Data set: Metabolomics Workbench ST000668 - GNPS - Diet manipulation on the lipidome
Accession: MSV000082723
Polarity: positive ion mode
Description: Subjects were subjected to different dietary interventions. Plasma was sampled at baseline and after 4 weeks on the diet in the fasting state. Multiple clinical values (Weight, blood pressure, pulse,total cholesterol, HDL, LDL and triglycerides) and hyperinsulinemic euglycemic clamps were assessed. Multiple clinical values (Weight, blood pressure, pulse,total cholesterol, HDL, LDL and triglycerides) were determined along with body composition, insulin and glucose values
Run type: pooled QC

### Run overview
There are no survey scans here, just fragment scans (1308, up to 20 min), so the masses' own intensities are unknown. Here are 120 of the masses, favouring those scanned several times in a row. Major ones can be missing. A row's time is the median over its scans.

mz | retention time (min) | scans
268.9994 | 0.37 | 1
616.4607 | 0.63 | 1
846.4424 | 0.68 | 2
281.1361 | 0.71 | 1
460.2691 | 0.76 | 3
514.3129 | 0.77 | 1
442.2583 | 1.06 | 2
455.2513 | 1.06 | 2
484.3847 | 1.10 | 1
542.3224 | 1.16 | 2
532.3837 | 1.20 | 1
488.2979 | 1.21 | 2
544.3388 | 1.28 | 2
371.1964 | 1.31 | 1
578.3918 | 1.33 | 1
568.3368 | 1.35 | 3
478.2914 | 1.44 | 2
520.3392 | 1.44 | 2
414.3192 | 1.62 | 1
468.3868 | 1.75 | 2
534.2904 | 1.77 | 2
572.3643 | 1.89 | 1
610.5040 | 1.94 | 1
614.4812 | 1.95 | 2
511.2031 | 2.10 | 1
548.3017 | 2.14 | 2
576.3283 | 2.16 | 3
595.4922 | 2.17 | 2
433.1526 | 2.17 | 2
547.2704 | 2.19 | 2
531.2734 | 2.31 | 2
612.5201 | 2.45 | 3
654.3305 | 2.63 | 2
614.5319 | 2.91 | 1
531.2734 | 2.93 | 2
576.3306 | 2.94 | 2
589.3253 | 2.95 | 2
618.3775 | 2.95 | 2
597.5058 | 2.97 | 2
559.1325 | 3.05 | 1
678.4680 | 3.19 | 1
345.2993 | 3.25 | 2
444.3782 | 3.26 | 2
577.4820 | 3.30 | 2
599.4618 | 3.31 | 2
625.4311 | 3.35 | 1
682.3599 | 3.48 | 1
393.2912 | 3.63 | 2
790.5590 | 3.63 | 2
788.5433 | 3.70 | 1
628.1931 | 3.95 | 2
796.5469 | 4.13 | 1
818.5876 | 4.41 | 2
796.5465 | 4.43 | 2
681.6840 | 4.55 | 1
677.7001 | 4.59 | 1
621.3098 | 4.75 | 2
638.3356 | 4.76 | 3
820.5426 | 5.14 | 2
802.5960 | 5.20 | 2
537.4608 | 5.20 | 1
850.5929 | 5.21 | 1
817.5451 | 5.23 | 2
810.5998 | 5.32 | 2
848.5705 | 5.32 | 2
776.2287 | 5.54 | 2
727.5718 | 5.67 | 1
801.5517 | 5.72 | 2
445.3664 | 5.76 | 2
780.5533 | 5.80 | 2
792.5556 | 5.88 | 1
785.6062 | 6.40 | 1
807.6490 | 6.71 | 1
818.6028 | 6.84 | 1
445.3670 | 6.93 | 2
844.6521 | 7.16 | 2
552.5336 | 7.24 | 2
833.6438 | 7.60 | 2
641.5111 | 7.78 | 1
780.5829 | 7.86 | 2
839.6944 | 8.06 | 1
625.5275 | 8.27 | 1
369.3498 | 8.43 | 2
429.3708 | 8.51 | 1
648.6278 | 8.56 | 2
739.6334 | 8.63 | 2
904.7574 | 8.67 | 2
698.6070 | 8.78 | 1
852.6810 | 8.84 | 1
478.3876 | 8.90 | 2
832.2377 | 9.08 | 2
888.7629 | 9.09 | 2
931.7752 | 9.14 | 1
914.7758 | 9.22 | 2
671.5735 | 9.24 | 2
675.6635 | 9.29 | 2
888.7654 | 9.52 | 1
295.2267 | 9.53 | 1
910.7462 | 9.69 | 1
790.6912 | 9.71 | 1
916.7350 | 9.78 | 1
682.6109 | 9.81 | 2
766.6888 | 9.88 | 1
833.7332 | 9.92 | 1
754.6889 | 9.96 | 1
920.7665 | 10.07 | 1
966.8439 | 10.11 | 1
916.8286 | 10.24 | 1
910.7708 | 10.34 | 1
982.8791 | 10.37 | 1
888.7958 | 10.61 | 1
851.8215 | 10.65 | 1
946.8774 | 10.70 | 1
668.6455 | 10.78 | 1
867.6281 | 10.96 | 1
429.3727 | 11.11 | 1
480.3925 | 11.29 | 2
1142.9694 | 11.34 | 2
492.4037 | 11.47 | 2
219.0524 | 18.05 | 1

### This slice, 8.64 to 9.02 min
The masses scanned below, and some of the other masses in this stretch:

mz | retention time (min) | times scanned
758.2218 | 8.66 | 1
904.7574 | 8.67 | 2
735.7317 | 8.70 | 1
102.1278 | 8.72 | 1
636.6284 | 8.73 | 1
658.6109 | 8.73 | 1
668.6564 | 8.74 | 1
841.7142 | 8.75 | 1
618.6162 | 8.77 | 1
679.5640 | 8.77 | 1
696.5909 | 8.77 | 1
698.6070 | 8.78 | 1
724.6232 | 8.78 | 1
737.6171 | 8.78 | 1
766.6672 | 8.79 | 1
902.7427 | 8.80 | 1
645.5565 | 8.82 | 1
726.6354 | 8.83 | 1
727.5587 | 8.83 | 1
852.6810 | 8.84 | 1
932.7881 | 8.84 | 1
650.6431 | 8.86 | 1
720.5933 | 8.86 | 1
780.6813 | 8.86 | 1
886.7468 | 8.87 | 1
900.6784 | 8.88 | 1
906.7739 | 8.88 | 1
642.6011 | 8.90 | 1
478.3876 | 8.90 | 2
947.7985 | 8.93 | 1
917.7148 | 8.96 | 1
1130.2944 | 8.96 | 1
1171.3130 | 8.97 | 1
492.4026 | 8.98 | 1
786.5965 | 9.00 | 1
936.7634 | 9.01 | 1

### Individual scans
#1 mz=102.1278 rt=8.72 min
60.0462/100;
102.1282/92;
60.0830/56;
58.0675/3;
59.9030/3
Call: Best ion formula, uncertain: C6H16N+. Some main peaks are unassigned, so the spectrum may be mixed.

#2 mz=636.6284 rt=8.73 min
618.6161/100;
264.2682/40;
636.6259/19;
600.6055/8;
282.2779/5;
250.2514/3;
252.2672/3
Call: Level 3: Cer 18:1;O2/23:0 | C41H81NO3 | [M+H]+. Double-bond positions are not determined.
Annotated peaks: 636.6259 precursor; 618.6161 C41H80NO2+; 600.6055 C41H78NO+; 282.2779 C18H36NO+; 264.2682 C18H34N+

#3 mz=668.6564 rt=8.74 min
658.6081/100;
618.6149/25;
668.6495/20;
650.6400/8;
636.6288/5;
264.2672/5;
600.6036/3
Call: The ion is C42H86NO4+. Some main peaks are unassigned, so the spectrum may be mixed.

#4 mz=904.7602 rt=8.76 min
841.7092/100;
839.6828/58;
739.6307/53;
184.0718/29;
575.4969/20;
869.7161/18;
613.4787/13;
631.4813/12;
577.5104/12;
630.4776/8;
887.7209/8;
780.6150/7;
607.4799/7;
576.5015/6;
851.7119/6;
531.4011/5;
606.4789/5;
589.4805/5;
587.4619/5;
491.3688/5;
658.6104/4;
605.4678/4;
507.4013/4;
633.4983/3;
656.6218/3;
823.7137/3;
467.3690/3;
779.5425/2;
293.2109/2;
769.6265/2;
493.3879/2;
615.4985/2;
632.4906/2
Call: Best ion formula, uncertain: C55H102NO8+. This scan alone may not settle the call. Confidence 0.88.
Annotated peaks: 869.7161 C55H97O7+; 851.7119 C55H95O6+; 841.7092 C53H95NO6+•; 658.6104 C43H80NO3+; 631.4813 C38H65NO6+•; 589.4805 C37H65O5+; 531.4011 C33H55O5+

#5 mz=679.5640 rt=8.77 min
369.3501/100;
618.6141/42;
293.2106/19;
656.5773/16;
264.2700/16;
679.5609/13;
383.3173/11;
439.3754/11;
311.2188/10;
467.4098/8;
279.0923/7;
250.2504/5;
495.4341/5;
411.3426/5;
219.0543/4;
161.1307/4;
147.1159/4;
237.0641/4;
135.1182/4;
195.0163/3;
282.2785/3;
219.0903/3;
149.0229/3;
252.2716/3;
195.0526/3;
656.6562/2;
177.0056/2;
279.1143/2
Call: The ion is C45H75O4+. Confidence 0.95. Likely class: Steroids and steroid derivatives.
Annotated peaks: 679.5609 precursor; 467.4098 C29H55O4+; 439.3754 C27H51O4+; 369.3501 C27H45+; 293.2106 C18H29O3+

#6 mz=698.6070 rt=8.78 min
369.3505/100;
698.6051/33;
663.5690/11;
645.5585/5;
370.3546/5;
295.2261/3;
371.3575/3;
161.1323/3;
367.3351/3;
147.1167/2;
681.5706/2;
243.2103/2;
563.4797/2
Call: Ion C45H80NO4+, likely [M+NH4]+ of C45H76O4; structure open. Confidence 0.97. Likely class: Steroids and steroid derivatives.
Annotated peaks: 698.6051 precursor; 663.5690 C45H75O3+; 645.5585 C45H73O2+; 369.3505 C27H45+

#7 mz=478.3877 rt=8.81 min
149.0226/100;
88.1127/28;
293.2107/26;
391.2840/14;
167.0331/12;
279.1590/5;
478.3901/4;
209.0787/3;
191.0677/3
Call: Best ion formula, uncertain: C29H52NO4+. Confidence 0.83.
Annotated peaks: 478.3901 precursor; 391.2840 C24H39O4+; 293.2107 C18H29O3+; 279.1590 C16H23O4+; 167.0331 C8H7O4+; 149.0226 C8H5O3+; 88.1127 C5H14N+

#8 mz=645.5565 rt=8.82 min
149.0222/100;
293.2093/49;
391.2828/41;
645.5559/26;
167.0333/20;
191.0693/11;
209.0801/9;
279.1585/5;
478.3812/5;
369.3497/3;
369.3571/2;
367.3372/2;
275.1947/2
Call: Best ion formula, uncertain: C45H73O2+. This scan alone may not settle the call. Some main peaks are unassigned, so the spectrum may be mixed.

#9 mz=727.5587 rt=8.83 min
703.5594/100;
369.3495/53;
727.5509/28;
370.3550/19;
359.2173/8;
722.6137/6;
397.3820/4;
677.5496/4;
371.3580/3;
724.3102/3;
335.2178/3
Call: Best ion formula, uncertain: C47H76NaO4+. Another ion of the same compound would help confirm this.

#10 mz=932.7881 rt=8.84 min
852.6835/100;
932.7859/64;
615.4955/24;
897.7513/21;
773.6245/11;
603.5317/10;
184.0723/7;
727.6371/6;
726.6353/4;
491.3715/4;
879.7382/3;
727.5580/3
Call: The ion is C57H106NO8+. This scan alone may not settle the call.

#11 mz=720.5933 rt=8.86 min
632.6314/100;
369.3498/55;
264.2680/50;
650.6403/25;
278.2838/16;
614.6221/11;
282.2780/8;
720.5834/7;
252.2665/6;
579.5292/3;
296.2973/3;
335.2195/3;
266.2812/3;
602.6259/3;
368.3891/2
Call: Best ion formula, uncertain: C47H78NO4+. This scan alone may not settle the call. Some main peaks are unassigned, so the spectrum may be mixed.

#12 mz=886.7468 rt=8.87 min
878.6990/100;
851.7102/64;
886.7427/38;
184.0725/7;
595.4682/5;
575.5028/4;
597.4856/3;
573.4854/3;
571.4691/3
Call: The ion is C55H100NO7+. This scan alone may not settle the call.

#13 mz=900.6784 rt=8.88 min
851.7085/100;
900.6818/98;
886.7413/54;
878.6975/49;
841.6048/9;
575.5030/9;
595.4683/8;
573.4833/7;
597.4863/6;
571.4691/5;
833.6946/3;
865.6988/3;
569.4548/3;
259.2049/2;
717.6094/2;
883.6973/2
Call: Best ion formula, uncertain: C52H96NNaO7P+. This scan alone may not settle the call. Some main peaks are unassigned, so the spectrum may be mixed.

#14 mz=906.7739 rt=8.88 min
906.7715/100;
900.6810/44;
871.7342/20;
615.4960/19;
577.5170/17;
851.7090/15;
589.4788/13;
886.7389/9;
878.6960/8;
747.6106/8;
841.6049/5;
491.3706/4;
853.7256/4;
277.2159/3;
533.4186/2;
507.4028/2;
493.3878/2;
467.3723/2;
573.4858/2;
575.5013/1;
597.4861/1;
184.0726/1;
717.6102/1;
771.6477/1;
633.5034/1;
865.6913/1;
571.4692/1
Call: The ion is C55H104NO8+.

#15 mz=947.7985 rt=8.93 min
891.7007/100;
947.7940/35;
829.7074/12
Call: Best ion formula, uncertain: C57H107N2O8+. Another ion of the same compound would help confirm this. Some main peaks are unassigned, so the spectrum may be mixed.

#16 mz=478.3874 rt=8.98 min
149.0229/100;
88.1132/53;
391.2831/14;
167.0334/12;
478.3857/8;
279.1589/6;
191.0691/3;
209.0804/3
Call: Best ion formula, uncertain: C29H52NO4+. Confidence 0.83.
Annotated peaks: 478.3857 precursor; 391.2831 C24H39O4+; 279.1589 C16H23O4+; 167.0334 C8H7O4+; 149.0229 C8H5O3+

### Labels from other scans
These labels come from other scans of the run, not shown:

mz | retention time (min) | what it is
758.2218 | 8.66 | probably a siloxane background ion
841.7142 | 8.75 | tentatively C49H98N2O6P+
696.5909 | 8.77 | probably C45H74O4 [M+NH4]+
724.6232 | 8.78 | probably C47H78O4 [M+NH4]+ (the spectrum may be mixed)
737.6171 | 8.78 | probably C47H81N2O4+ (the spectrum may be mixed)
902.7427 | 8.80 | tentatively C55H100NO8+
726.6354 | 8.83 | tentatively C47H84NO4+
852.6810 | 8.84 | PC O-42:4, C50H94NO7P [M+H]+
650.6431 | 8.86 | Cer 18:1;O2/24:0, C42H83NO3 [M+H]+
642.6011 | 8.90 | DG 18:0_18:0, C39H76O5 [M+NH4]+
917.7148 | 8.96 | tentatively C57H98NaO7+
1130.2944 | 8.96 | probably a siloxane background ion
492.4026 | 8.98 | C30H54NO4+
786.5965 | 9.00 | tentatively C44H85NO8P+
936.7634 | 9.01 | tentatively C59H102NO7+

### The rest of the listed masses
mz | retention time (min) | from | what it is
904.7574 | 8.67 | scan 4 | tentatively C55H102NO8+
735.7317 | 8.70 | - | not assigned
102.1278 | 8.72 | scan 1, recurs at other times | tentatively C6H16N+ (the spectrum may be mixed) (perhaps background, or a peak's tail)
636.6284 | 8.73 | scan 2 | Cer 18:1;O2/23:0, C41H81NO3 [M+H]+
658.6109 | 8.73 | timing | probably [M+Na]+ of the molecule that gives 636.6284 (Cer 18:1;O2/23:0)
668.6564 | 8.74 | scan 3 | probably C42H86NO4+ (the spectrum may be mixed)
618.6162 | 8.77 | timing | probably [M+H-H2O]+ of the molecule that gives 636.6284 (Cer 18:1;O2/23:0)
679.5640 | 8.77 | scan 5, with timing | probably [M+H]+ of the molecule that gives 696.5909 (C45H74O4)
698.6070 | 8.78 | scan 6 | probably C45H76O4 [M+NH4]+
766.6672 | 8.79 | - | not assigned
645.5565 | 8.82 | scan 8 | tentatively C45H73O2+ (the spectrum may be mixed)
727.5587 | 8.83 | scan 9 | tentatively C47H76NaO4+
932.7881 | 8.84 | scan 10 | probably C57H106NO8+
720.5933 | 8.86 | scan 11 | tentatively C47H78NO4+ (the spectrum may be mixed)
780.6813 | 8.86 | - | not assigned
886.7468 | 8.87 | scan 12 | probably C55H100NO7+
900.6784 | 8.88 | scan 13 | tentatively C52H96NNaO7P+ (the spectrum may be mixed)
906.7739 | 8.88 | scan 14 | probably C55H104NO8+
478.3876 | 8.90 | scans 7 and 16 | tentatively C29H52NO4+
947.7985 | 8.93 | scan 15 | tentatively C57H107N2O8+ (the spectrum may be mixed)
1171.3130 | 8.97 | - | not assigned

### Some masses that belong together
- At 8.73 min, 3 masses probably come from one molecule, Cer 18:1;O2/23:0 (C41H81NO3): 636.6284 [M+H]+, 658.6109 [M+Na]+ and 618.6162 [M+H-H2O]+.
- At 8.77 min, 2 masses probably come from one molecule, C45H74O4: 696.5909 [M+NH4]+ and 679.5640 [M+H]+.